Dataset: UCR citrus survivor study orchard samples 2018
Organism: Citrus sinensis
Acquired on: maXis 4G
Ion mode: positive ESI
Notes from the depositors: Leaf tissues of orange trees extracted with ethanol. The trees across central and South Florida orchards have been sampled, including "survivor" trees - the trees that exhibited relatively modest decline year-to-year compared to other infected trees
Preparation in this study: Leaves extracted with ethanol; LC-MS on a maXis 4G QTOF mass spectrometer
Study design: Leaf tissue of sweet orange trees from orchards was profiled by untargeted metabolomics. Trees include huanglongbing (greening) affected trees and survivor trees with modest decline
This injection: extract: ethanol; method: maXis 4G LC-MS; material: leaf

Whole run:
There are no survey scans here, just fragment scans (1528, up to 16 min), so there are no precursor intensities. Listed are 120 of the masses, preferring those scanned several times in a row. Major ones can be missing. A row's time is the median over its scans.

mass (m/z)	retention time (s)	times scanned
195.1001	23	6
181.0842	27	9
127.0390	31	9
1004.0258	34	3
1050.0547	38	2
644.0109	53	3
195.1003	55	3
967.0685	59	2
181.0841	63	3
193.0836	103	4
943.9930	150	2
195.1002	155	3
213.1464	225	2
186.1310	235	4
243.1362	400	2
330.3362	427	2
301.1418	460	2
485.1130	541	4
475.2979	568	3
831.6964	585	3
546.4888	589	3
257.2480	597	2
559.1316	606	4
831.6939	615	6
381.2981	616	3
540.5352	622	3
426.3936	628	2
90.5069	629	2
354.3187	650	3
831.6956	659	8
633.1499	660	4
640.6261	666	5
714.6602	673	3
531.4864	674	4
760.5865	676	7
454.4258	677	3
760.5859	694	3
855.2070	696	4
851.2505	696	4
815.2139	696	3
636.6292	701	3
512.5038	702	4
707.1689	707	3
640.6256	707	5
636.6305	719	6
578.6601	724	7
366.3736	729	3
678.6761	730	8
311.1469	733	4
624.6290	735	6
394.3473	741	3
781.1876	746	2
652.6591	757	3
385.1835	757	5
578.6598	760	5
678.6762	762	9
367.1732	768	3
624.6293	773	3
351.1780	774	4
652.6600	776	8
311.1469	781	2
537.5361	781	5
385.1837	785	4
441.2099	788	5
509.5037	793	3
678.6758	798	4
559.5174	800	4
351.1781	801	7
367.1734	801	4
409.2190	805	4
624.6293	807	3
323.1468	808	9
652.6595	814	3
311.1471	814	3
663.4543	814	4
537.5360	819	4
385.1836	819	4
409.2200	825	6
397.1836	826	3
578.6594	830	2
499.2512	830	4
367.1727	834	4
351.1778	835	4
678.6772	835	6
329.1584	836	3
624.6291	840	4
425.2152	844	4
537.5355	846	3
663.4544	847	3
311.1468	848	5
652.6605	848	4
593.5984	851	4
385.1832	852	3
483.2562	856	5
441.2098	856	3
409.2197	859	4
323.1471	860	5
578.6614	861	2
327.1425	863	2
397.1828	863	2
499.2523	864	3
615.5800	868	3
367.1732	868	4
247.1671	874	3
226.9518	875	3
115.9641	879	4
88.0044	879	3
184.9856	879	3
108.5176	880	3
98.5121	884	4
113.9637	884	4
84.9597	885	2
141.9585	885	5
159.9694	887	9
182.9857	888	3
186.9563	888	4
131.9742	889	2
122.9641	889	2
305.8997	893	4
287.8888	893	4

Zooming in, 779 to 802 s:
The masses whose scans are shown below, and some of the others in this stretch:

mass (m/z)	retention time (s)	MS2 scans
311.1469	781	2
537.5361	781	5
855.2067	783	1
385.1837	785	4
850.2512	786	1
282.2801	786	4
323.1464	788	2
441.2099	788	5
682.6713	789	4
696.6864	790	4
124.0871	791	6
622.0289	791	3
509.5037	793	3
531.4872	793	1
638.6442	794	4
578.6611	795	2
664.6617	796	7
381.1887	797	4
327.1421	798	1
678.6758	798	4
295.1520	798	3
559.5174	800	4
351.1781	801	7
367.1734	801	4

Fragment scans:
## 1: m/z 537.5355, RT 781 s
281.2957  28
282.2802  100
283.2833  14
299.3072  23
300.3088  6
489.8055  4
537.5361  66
Tentative composition C34H69N2O2+. This spectrum alone may not be enough to confirm it. Confidence 0.81.
Annotated peaks:
  281.2957 C18H37N2+
  282.2802 C18H36NO+
  537.5361 C34H69N2O2+ precursor
Structure candidates for C34H68N2O2 [M+H]+, most likely first:
  N-[2-(hexadecanoylamino)ethyl]hexadecanamide, CCCCCCCCCCCCCCCC(=O)NCCNC(=O)CCCCCCCCCCCCCCC (0.48)
  other (0.52)

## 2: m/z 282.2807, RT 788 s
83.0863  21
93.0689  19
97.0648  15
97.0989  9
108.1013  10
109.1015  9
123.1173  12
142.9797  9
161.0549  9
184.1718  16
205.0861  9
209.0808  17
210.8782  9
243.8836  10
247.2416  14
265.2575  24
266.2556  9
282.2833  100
Fragments with one fitting formula: 123.1173 C9H15+, 109.1015 C8H13+, 97.0648 C6H9O+, 83.0863 C6H11+. No confident formula. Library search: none.

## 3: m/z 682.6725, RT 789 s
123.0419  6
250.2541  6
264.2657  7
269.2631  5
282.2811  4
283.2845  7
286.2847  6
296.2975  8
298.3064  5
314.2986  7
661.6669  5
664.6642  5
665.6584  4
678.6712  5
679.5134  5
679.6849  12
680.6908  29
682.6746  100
Tentative composition C43H88NO4+. This scan alone may not settle the call.

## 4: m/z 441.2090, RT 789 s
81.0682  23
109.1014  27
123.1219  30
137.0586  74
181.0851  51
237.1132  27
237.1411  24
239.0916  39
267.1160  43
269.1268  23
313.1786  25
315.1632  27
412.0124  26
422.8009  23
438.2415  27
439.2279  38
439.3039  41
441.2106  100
Fragments with one fitting formula: 109.1014 C8H13+. No confident formula. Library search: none.

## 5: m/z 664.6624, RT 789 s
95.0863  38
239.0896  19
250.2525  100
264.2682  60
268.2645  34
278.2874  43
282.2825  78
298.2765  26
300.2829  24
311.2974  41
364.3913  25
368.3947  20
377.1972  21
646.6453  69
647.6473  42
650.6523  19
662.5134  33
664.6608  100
Likely the lipid Cer 43:1;O2 (C43H85NO3, [M+H]+).

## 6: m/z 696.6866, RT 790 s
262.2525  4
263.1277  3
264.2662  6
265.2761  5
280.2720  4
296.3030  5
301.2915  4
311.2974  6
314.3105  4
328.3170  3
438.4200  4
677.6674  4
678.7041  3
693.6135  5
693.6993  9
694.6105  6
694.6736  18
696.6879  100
Tentative composition C44H90NO4+.

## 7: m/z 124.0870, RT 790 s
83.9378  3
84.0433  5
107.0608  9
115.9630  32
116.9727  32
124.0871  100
Tentative composition C6H10N3+.

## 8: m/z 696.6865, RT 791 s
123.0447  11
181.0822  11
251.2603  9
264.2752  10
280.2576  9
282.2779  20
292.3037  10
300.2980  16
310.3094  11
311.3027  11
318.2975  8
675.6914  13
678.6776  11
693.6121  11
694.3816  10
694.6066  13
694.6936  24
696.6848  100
Tentative composition C44H90NO4+.

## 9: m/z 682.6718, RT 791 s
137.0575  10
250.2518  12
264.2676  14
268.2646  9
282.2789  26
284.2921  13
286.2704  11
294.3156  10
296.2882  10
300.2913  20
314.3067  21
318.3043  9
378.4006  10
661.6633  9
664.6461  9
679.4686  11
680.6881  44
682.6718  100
Tentative composition C43H88NO4+. This scan alone may not settle the call.

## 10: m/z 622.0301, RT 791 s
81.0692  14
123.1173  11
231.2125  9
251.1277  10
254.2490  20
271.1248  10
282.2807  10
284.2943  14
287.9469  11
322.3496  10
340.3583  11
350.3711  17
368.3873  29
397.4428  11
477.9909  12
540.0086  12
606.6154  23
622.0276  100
Fragments with one fitting formula: 123.1173 C9H15+, 81.0692 C6H9+. No confident formula. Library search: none.

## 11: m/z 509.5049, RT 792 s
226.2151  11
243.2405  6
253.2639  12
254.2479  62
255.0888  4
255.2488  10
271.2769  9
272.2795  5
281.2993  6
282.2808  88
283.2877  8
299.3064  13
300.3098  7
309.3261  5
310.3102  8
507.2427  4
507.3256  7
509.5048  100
Composition C32H65N2O2+; not identified further. This scan alone may not settle the call.

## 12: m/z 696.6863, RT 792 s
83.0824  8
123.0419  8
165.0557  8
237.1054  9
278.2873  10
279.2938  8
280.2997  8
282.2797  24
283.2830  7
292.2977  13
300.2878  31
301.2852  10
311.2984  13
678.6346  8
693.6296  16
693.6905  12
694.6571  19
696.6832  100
Tentative composition C44H90NO4+.

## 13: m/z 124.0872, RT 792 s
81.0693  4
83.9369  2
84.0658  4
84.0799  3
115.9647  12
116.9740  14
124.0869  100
Composition C6H10N3+; not identified further. This scan alone may not settle the call.

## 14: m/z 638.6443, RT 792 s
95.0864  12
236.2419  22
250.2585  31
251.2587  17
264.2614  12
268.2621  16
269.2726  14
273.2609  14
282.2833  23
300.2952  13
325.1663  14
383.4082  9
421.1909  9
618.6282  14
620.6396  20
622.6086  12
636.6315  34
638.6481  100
Tentative composition C41H84NO3+.

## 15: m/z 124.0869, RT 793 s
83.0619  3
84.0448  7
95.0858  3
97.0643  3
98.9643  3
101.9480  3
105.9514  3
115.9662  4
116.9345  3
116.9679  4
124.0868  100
Tentative composition C6H10N3+.

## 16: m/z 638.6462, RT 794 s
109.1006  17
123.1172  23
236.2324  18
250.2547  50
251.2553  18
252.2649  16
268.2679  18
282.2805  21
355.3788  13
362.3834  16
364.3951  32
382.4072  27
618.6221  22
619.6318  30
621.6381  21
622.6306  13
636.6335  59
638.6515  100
Fragments with one fitting formula: 123.1172 C9H15+, 109.1006 C8H13+. No confident formula. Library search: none.

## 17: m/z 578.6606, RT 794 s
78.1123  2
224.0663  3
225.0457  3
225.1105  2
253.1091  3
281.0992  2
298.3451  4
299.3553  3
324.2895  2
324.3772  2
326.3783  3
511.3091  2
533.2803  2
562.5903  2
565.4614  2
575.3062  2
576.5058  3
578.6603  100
Tentative composition C40H84N+.

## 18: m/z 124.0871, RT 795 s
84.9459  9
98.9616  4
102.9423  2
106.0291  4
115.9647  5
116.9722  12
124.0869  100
Likely inorganic or metal-containing ion. Confidence 0.80.

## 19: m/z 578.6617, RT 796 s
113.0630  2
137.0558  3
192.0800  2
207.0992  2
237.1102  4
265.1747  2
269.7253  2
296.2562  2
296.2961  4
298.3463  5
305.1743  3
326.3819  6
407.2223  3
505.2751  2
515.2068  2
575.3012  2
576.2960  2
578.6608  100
Tentative composition C40H84N+. This scan alone may not settle the call.

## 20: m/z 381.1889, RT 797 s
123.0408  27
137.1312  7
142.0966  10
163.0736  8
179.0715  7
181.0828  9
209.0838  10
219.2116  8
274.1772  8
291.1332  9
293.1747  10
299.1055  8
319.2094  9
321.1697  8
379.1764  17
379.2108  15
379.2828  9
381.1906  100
Tentative composition C20H29O7+. This scan alone may not settle the call.

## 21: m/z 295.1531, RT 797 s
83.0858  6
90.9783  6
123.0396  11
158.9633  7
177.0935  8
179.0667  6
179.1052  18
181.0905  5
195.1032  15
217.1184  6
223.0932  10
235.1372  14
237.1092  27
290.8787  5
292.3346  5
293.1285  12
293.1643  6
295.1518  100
Tentative composition C14H24NaO5+. This scan alone may not settle the call.

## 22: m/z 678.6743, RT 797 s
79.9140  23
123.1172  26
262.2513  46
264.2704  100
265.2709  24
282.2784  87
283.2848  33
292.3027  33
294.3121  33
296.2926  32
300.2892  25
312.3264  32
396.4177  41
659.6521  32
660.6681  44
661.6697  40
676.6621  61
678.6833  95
Level 3: Cer 44:1;O2 | C44H87NO3 | [M+H]+.
Annotated peaks:
  123.1172 C9H15+
  282.2784 C18H36NO+
  300.2892 C18H38NO2+
  312.3264 C20H42NO+
  396.4177 C26H54NO+
  660.6681 C44H86NO2+ loss of H2O
  678.6833 C44H88NO3+ precursor

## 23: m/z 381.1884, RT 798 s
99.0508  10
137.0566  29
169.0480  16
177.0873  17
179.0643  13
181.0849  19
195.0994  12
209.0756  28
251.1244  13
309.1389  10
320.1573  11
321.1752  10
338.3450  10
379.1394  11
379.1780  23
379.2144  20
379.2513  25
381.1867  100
No confident formula. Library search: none.

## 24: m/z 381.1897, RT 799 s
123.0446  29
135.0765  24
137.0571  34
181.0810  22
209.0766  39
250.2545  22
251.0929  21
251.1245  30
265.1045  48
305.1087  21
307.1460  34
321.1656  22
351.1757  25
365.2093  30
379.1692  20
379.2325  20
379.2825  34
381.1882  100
Tentative composition C20H29O7+. This scan alone may not settle the call. Much of the strong signal is not assigned to this ion.

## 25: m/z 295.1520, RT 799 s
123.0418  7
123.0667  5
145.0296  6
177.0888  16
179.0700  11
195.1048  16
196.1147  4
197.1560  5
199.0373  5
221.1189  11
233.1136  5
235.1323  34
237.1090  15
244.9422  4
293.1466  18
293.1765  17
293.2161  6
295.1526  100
Tentative composition C14H24NaO5+. This scan alone may not settle the call.

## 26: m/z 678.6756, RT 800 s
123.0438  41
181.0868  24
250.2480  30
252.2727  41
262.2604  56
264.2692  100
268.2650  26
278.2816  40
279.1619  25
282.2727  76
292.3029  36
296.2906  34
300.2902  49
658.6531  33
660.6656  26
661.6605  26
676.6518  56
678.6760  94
Likely formula C44H87NO3 ([M+H]+, ion C44H88NO3+).

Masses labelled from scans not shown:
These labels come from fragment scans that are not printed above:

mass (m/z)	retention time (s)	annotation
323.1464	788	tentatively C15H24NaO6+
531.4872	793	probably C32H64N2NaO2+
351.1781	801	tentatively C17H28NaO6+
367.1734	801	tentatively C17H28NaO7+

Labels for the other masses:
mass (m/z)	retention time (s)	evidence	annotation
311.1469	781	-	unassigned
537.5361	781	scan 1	tentatively C34H69N2O2+
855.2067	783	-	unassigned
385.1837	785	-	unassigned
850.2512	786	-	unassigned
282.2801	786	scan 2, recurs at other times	unassigned (perhaps background, or a peak's tail)
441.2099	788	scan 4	unassigned
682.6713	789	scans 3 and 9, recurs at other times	tentatively C43H88NO4+ (perhaps background, or a peak's tail)
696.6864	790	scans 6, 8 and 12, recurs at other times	tentatively C44H90NO4+ (perhaps background, or a peak's tail)
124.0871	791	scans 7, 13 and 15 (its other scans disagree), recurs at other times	tentatively C6H10N3+ (perhaps background, or a peak's tail)
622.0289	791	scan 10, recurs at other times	unassigned (perhaps background, or a peak's tail)
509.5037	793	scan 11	probably C32H65N2O2+
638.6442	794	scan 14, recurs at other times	tentatively C41H84NO3+ (perhaps background, or a peak's tail)
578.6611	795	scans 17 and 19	tentatively C40H84N+
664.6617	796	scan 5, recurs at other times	likely Cer 43:1;O2, C43H85NO3 [M+H]+ (perhaps background, or a peak's tail)
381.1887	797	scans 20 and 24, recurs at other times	tentatively C20H29O7+ (perhaps background, or a peak's tail)
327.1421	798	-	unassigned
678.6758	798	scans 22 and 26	Cer 44:1;O2, C44H87NO3 [M+H]+
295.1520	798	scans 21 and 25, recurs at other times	tentatively C14H24NaO5+ (perhaps background, or a peak's tail)
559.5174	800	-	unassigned